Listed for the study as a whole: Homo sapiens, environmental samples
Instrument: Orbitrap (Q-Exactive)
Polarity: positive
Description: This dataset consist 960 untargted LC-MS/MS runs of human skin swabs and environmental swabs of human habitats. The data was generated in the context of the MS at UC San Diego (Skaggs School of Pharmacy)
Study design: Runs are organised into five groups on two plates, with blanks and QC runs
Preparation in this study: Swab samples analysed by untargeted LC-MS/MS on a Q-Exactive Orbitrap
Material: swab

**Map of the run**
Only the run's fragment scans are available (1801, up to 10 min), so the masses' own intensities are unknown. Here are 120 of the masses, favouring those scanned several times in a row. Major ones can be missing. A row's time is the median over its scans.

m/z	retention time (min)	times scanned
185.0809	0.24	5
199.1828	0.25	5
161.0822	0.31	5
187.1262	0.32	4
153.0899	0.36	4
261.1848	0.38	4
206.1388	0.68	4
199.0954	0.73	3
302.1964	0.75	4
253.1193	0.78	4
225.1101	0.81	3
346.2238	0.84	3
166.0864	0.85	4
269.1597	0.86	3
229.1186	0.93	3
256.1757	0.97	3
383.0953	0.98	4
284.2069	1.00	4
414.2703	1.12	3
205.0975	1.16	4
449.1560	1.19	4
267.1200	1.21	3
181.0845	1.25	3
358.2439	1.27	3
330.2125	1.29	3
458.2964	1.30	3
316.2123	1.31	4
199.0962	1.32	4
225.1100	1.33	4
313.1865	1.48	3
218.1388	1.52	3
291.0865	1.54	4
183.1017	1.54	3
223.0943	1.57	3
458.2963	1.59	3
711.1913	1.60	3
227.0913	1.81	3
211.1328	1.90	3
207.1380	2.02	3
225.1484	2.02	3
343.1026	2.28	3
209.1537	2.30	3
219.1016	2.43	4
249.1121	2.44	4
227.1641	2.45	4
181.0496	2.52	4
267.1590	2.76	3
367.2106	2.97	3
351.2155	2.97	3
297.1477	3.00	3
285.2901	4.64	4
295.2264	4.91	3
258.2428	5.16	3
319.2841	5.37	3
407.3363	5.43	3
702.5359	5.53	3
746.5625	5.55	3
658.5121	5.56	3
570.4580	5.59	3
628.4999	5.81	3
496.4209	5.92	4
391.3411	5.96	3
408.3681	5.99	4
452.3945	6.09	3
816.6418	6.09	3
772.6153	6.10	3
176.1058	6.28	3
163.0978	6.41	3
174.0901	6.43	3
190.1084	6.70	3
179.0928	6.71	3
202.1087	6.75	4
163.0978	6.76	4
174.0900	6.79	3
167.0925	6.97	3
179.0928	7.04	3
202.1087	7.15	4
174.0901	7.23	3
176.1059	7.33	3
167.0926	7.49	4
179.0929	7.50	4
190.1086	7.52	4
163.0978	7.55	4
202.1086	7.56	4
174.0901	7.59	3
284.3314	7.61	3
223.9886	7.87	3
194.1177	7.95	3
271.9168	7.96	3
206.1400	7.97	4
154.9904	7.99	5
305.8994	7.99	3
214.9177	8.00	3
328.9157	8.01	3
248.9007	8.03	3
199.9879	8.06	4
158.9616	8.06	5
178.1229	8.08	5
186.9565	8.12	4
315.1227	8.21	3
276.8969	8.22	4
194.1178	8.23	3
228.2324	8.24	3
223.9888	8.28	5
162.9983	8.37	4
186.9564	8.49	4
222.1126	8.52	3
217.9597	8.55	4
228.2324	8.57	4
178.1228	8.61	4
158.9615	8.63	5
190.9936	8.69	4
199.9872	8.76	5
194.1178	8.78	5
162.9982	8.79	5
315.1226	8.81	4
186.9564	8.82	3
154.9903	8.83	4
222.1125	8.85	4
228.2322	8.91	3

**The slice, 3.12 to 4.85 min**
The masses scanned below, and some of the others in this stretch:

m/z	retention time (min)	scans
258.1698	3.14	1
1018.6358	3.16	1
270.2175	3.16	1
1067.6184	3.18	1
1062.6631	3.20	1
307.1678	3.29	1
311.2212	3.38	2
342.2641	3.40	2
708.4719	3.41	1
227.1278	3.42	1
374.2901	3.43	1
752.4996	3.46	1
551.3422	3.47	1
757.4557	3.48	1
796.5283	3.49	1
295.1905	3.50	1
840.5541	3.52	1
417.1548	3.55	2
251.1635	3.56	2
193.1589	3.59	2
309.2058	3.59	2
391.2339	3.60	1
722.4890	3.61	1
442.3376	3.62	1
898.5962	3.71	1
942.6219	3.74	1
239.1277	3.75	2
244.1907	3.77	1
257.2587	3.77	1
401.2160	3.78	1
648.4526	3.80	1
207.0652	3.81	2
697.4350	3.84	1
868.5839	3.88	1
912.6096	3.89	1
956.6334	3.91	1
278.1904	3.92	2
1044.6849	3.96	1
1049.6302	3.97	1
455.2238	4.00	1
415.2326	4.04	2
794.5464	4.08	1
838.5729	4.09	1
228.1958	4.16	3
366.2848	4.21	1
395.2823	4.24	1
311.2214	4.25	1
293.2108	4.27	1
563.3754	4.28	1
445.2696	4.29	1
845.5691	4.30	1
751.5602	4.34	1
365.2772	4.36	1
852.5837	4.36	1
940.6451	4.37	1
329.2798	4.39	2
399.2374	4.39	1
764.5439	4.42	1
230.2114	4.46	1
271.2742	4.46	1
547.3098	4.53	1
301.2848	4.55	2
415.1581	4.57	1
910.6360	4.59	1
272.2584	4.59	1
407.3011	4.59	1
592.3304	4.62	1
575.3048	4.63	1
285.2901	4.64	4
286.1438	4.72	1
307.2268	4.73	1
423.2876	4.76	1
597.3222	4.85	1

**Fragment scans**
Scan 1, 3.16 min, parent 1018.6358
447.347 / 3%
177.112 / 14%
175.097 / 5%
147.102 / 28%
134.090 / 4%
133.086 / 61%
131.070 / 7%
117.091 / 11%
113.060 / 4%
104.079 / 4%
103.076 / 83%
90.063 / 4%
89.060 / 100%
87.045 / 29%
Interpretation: By mass alone: 147.102 C7H15O3+, 131.070 C6H11O3+, 117.091 C6H13O2+, 103.076 C5H11O2+, 89.060 C4H9O2+, 87.045 C4H7O2+. Possible markers: 89.060 (polyethylene glycol unit).

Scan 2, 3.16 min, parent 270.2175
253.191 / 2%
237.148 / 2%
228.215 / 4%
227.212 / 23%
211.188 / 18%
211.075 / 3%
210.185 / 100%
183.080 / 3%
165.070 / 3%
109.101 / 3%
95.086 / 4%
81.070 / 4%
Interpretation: C14H28N3O2+; most likely C14H27N3O2 as [M+H]+. No structure assigned. Estimated probability 0.89.
Peak formulas, by exact mass:
  m/z 95.086 C7H11+
  m/z 210.185 C13H24NO+ (CH4N2O lost)
  m/z 227.212 C13H27N2O+ (HNCO lost)

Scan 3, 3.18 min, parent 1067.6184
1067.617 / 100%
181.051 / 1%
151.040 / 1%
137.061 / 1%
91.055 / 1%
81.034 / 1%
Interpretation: Ion formula probably C47H96NaO24+. This ion alone may not settle the call. Estimated probability 0.73.
Peak formulas, by exact mass:
  m/z 81.034 C5H5O+
  m/z 137.061 C8H9O2+
  m/z 151.040 C8H7O3+
  m/z 1067.617 precursor

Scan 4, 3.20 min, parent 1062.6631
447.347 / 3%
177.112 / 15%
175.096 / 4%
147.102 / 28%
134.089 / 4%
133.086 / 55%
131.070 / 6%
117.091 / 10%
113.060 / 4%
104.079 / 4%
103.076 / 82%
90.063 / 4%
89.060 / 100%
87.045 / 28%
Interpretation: Likely COCCOCCOCCOCCOCCOCCOCCOCCOCCOCCOCCOCCOCCOCCOCCOCCOCCOCCOCCOCCOCCOCCOCCO (C47H96O24, [M+NH4]+). Estimated probability 0.71.
Chance of each structure for C47H96O24 [M+NH4]+:
  0.71 COCCOCCOCCOCCOCCOCCOCCOCCOCCOCCOCCOCCOCCOCCOCCOCCOCCOCCOCCOCCOCCOCCOCCO
  0.29 not listed
Peak formulas, by exact mass:
  m/z 87.045 C4H7O2+
  m/z 89.060 C4H9O2+
  m/z 103.076 C5H11O2+ (piece *CCOCCOC)
  m/z 117.091 C6H13O2+
  m/z 131.070 C6H11O3+
  m/z 147.102 C7H15O3+ (piece *CCOCCOCCOC)
  m/z 177.112 C8H17O4+

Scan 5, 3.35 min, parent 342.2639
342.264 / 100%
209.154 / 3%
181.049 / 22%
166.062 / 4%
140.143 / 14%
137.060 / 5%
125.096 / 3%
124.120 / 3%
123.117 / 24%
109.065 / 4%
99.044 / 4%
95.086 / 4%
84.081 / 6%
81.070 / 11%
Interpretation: Ion formula probably C19H36NO4+. Estimated probability 0.58.
Peak formulas, by exact mass:
  m/z 81.070 C6H9+
  m/z 84.081 C5H10N+
  m/z 95.086 C7H11+
  m/z 99.044 C5H7O2+
  m/z 109.065 C7H9O+
  m/z 123.117 C9H15+
  m/z 125.096 C8H13O+
  m/z 137.060 C8H9O2+
  m/z 140.143 C9H18N+
  m/z 166.062 C9H10O3+•
  m/z 209.154 C13H21O2+
  m/z 342.264 precursor

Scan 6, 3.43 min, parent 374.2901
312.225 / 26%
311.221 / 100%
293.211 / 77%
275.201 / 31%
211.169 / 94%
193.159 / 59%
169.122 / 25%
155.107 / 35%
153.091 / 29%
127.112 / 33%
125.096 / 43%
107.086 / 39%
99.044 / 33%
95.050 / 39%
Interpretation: Ion formula probably C20H40NO5+. A better scan would help confirm this. Estimated probability 0.90.
Peak formulas, by exact mass:
  m/z 95.050 C6H7O+
  m/z 99.044 C5H7O2+
  m/z 107.086 C8H11+
  m/z 125.096 C8H13O+
  m/z 127.112 C8H15O+
  m/z 153.091 C9H13O2+
  m/z 155.107 C9H15O2+
  m/z 169.122 C10H17O2+
  m/z 193.159 C13H21O+
  m/z 211.169 C13H23O2+
  m/z 275.201 C18H27O2+
  m/z 293.211 C18H29O3+
  m/z 311.221 C18H31O4+

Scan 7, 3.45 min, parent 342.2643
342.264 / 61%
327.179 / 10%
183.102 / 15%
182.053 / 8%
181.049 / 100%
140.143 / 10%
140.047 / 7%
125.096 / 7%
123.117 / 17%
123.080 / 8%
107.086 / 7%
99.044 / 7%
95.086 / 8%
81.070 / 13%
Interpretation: Ion formula probably C19H36NO4+. A better scan would help confirm this.

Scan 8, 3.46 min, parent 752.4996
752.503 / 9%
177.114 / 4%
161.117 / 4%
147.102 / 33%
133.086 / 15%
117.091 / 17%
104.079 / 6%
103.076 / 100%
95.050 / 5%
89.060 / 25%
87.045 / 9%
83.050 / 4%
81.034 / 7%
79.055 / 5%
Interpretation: Ion formula probably C34H74NO16+. A better scan would help confirm this. Estimated probability 0.63.
Chance of each structure for C34H70O16 [M+NH4]+:
  0.15 CCCOCCOCCOCCOCCOCCOCCOCCOCCOCCOCCOCCOCCOCCOCCOCCOC
  0.85 not listed
Peak formulas, by exact mass:
  m/z 79.055 C6H7+
  m/z 81.034 C5H5O+
  m/z 87.045 C4H7O2+
  m/z 89.060 C4H9O2+
  m/z 95.050 C6H7O+
  m/z 103.076 C5H11O2+
  m/z 117.091 C6H13O2+
  m/z 147.102 C7H15O3+
  m/z 752.503 precursor

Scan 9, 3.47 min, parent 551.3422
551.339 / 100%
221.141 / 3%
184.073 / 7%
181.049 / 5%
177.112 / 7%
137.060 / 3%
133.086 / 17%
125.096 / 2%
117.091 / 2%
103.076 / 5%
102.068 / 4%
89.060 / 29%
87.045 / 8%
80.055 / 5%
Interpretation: Candidate ion formulas, none certain: C27H51O11+ 0.55. Top candidate: [M+H]+ of C27H50O11. If C27H51O11+: fragments: 181.049 C9H9O4+, 177.112 C8H17O4+, 137.060 C8H9O2+, 125.096 C8H13O+, 117.091 C6H13O2+, 103.076 C5H11O2+, 89.060 C4H9O2+, 87.045 C4H7O2+.

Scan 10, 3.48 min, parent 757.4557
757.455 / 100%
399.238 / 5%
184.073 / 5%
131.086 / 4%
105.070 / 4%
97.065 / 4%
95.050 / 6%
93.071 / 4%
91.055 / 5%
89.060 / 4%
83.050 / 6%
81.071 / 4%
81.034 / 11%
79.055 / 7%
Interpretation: By mass alone: 131.086 C10H11+, 105.070 C8H9+, 97.065 C6H9O+, 95.050 C6H7O+, 91.055 C7H7+, 89.060 C4H9O2+, 83.050 C5H7O+, 81.071 C6H9+, 81.034 C5H5O+, 79.055 C6H7+. Possible markers: 91.055 (benzyl or tropylium), 89.060 (polyethylene glycol unit).

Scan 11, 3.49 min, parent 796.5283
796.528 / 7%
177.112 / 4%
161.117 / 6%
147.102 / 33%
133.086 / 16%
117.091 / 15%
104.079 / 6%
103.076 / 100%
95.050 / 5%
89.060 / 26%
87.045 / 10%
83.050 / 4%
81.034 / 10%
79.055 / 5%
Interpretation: Ion formula probably C36H78NO17+. A better scan would help confirm this. Estimated probability 0.62.
Peak formulas, by exact mass:
  m/z 79.055 C6H7+
  m/z 81.034 C5H5O+
  m/z 83.050 C5H7O+
  m/z 87.045 C4H7O2+
  m/z 89.060 C4H9O2+
  m/z 95.050 C6H7O+
  m/z 103.076 C5H11O2+
  m/z 117.091 C6H13O2+
  m/z 147.102 C7H15O3+
  m/z 161.117 C8H17O3+
  m/z 177.112 C8H17O4+
  m/z 796.528 precursor

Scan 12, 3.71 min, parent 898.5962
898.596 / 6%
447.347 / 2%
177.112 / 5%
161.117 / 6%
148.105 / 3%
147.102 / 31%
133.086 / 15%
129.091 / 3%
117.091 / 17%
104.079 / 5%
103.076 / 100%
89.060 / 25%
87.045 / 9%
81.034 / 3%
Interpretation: By mass alone: 161.117 C8H17O3+, 147.102 C7H15O3+, 117.091 C6H13O2+, 103.076 C5H11O2+, 89.060 C4H9O2+, 87.045 C4H7O2+. Possible markers: 89.060 (polyethylene glycol unit).

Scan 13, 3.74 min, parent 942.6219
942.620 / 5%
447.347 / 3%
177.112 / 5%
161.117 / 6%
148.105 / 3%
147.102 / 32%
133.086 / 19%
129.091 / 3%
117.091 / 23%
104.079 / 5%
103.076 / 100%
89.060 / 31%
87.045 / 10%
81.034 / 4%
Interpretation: By mass alone: 161.117 C8H17O3+, 147.102 C7H15O3+, 117.091 C6H13O2+, 103.076 C5H11O2+, 89.060 C4H9O2+, 87.045 C4H7O2+. Possible markers: 89.060 (polyethylene glycol unit).

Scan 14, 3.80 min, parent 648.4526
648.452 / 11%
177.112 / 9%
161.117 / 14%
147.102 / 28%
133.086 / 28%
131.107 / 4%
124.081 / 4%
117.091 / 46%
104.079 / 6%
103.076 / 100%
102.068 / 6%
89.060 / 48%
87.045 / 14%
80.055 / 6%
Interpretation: Ion formula probably C30H66NO13+. Estimated probability 0.75.
Chance of each structure for C30H62O13 [M+NH4]+:
  0.10 CC(C)OCCOCCOCCOCCOCCOCCOCCOCCOCCOCCOCCOCCOC(C)C
  0.90 not listed
Peak formulas, by exact mass:
  m/z 87.045 C4H7O2+
  m/z 89.060 C4H9O2+
  m/z 103.076 C5H11O2+
  m/z 117.091 C6H13O2+
  m/z 131.107 C7H15O2+
  m/z 147.102 C7H15O3+
  m/z 161.117 C8H17O3+
  m/z 177.112 C8H17O4+
  m/z 648.452 precursor

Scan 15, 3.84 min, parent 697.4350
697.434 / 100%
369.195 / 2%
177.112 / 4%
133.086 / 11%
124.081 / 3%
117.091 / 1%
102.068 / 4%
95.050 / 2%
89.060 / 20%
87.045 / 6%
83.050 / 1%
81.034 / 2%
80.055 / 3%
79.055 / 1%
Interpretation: By mass alone: 117.091 C6H13O2+, 95.050 C6H7O+, 89.060 C4H9O2+, 87.045 C4H7O2+, 83.050 C5H7O+, 81.034 C5H5O+, 79.055 C6H7+. Possible markers: 89.060 (polyethylene glycol unit).

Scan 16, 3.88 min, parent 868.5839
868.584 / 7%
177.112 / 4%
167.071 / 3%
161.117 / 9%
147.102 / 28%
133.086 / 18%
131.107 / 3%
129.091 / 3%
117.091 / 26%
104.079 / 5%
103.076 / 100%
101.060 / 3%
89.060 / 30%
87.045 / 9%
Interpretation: By mass alone: 161.117 C8H17O3+, 147.102 C7H15O3+, 117.091 C6H13O2+, 103.076 C5H11O2+, 89.060 C4H9O2+, 87.045 C4H7O2+. Possible markers: 89.060 (polyethylene glycol unit).

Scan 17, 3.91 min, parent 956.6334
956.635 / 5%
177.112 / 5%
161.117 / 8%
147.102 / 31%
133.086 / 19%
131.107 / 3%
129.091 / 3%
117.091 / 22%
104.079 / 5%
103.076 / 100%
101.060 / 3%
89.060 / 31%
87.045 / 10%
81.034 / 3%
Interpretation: By mass alone: 147.102 C7H15O3+, 117.091 C6H13O2+, 103.076 C5H11O2+, 89.060 C4H9O2+, 87.045 C4H7O2+. Possible markers: 89.060 (polyethylene glycol unit).

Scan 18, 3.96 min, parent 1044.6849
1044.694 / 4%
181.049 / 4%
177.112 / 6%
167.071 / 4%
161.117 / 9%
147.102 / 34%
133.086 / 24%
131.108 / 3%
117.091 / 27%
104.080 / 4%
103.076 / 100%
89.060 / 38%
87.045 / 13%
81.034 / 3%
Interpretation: By mass alone: 161.117 C8H17O3+, 147.102 C7H15O3+, 117.091 C6H13O2+, 103.076 C5H11O2+, 89.060 C4H9O2+, 87.045 C4H7O2+. Possible markers: 89.060 (polyethylene glycol unit).

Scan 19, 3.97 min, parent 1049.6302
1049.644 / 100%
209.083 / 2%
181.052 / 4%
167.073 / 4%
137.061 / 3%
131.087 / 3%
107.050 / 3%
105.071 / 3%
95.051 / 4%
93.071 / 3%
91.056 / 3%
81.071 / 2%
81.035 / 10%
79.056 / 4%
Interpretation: Not annotated.

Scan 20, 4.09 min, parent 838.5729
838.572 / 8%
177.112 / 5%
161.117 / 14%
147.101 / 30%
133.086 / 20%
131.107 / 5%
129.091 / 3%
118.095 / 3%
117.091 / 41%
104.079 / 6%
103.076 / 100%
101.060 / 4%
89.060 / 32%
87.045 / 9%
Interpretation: By mass alone: 147.101 C7H15O3+, 117.091 C6H13O2+, 103.076 C5H11O2+, 89.060 C4H9O2+, 87.045 C4H7O2+. Possible markers: 89.060 (polyethylene glycol unit).

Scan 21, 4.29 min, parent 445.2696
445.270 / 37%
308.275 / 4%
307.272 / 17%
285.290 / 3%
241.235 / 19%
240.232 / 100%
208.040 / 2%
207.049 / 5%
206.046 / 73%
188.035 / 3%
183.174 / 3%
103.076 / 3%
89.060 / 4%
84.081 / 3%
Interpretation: [M+Na]+ of C20H42N2O5S; probably CCCCCCCCCCCC(=O)NCCC[N+](C)(C)CC(O)CS(=O)(=O)[O-] or a near isomer. Estimated probability 0.70.
Peak formulas, by exact mass:
  m/z 240.232 C15H30NO+
  m/z 307.272 C17H36N2NaO+
  m/z 445.270 precursor

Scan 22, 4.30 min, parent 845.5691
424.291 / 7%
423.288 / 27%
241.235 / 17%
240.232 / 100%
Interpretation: Comes out with scan 21, and together they fit one molecule, C20H42N2O5S, as [M+Na]+ there and [2M+H]+ here. The ion is then C40H85N4O10S2+.
Peak formulas, by exact mass:
  m/z 240.232 C15H30NO+

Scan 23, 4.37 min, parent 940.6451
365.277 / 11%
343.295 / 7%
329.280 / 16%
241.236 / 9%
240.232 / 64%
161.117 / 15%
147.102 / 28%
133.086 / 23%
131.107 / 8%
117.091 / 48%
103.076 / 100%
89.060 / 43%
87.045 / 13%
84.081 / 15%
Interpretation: By mass alone: 161.117 C8H17O3+, 147.102 C7H15O3+, 131.107 C7H15O2+, 117.091 C6H13O2+, 103.076 C5H11O2+, 89.060 C4H9O2+, 87.045 C4H7O2+, 84.081 C5H10N+. Possible markers: 89.060 (polyethylene glycol unit), 84.081 (lysine or pipecolate immonium).

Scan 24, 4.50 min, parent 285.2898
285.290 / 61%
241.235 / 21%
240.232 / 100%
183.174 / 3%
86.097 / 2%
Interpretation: [M+H]+ of C17H36N2O; probably N-[3-(Dimethylamino)propyl]dodecanamide, CCCCCCCCCCCC(=O)NCCCN(C)C or a near isomer. Estimated probability 0.90. Class: Fatty Acyls.
Peak formulas, by exact mass:
  m/z 240.232 C15H30NO+ (C2H7N lost)
  m/z 285.290 precursor

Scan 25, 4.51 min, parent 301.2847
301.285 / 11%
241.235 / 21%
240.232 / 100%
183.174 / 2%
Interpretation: [M+H]+ of C17H36N2O2; probably lauramidopropyl dimethylamine oxide, CCCCCCCCCCCC(=O)NCCC[N+](C)(C)[O-] or a near isomer. Estimated probability 0.76.
Peak formulas, by exact mass:
  m/z 240.232 C15H30NO+ (C2H7NO lost)
  m/z 301.285 precursor

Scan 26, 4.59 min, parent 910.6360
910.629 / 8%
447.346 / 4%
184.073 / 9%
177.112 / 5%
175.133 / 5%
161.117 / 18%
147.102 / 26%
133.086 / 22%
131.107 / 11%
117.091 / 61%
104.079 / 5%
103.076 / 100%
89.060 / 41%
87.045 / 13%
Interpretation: By mass alone: 161.117 C8H17O3+, 147.102 C7H15O3+, 131.107 C7H15O2+, 117.091 C6H13O2+, 103.076 C5H11O2+, 89.060 C4H9O2+, 87.045 C4H7O2+. Possible markers: 89.060 (polyethylene glycol unit).

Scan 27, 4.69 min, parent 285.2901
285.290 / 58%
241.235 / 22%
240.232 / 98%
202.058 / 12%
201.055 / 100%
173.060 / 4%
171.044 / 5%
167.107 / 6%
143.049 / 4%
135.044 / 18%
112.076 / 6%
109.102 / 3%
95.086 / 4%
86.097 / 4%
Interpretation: The ion is C17H37N2O+.

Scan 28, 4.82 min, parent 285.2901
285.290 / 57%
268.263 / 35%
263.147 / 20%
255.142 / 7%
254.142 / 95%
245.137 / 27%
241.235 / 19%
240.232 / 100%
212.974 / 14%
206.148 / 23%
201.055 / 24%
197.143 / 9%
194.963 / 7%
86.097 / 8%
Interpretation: C17H37N2O+; most likely C17H36N2O as [M+H]+. No structure assigned. Much of the strong signal is not assigned to this ion.

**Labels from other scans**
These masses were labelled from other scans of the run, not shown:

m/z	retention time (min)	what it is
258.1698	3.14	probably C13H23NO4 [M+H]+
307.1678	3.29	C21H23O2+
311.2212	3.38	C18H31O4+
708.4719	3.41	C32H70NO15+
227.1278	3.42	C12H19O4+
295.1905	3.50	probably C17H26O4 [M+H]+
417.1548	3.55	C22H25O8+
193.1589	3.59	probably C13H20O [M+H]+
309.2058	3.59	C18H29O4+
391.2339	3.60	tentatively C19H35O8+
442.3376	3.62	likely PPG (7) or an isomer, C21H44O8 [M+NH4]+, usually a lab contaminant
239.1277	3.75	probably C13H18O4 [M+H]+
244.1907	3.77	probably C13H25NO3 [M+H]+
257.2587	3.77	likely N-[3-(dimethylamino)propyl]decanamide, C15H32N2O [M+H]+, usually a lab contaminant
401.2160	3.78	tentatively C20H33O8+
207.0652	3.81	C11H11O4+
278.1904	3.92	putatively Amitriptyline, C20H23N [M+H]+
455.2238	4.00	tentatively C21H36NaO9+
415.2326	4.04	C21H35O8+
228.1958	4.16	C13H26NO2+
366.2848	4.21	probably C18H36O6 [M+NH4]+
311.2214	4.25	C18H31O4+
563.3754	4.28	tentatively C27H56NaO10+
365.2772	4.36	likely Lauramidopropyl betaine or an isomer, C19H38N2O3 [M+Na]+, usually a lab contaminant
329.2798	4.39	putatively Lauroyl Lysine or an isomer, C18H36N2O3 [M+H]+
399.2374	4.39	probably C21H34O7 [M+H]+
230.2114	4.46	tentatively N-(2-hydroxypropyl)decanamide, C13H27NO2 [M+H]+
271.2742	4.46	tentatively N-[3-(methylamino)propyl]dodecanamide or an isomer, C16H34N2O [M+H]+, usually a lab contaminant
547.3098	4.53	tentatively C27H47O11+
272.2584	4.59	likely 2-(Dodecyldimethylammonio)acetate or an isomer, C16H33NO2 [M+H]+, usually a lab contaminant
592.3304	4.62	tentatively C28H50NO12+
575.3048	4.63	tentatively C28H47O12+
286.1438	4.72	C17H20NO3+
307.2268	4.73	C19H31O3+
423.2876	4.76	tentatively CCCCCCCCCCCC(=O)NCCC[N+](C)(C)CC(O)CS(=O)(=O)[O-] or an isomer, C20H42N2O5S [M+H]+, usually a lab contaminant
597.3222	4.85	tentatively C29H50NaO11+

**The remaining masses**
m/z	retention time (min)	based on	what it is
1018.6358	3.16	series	likely a PEG-type polymer or detergent, in a series 44.026 Da apart in neutral mass
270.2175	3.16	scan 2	probably C14H27N3O2 [M+H]+
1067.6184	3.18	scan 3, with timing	probably [M+Na]+ of the molecule that gives 1062.6631 (C47H96O24), usually a lab contaminant
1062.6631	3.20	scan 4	likely COCCOCCOCCOCCOCCOCCOCCOCCOCCOCCOCCOCCOCCOCCOCCOCCOCCOCCOCCOCCOCCOCCOCCO, C47H96O24 [M+NH4]+, usually a lab contaminant
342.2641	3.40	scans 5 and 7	tentatively C19H36NO4+
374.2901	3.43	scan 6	tentatively C20H40NO5+
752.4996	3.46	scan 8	tentatively C34H74NO16+
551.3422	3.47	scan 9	unknown
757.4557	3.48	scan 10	unknown
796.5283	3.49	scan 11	tentatively C36H78NO17+
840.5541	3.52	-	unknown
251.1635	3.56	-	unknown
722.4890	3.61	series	likely a PEG-type polymer or detergent, in a series 44.026 Da apart in neutral mass
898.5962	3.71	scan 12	unknown
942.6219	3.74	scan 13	unknown
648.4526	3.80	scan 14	tentatively C30H66NO13+, in a PEG-type series, so probably a contaminant
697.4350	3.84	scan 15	unknown
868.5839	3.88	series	likely a PEG-type polymer or detergent, in a series 44.026 Da apart in neutral mass
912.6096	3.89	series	likely a PEG-type polymer or detergent, in a series 44.026 Da apart in neutral mass
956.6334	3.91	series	likely a PEG-type polymer or detergent, in a series 44.026 Da apart in neutral mass
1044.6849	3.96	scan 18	unknown
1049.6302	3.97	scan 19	unknown
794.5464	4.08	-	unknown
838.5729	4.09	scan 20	unknown
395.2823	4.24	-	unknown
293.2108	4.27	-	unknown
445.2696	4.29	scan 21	likely CCCCCCCCCCCC(=O)NCCC[N+](C)(C)CC(O)CS(=O)(=O)[O-] or an isomer, C20H42N2O5S [M+Na]+, usually a lab contaminant
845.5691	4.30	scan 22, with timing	probably [2M+H]+ of the molecule that gives 445.2696 (C20H42N2O5S), usually a lab contaminant
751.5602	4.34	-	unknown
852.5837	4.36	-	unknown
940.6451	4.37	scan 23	unknown
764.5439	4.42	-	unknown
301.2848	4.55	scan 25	likely lauramidopropyl dimethylamine oxide or an isomer, C17H36N2O2 [M+H]+, usually a lab contaminant
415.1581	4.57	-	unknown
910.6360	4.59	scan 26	unknown
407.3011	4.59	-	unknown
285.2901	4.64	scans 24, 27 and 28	likely N-[3-(Dimethylamino)propyl]dodecanamide or an isomer, C17H36N2O [M+H]+, usually a lab contaminant

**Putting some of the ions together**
- At 3.20 min, 2 masses probably come from one molecule, likely COCCOCCOCCOCCOCCOCCOCCOCCOCCOCCOCCOCCOCCOCCOCCOCCOCCOCCOCCOCCOCCOCCOCCO (C47H96O24), usually a lab contaminant: 1062.6631 [M+NH4]+ and 1067.6184 [M+Na]+.
- At 4.29 min, 2 masses probably come from one molecule, likely CCCCCCCCCCCC(=O)NCCC[N+](C)(C)CC(O)CS(=O)(=O)[O-] or an isomer (C20H42N2O5S), usually a lab contaminant: 445.2696 [M+Na]+ and 845.5691 [2M+H]+.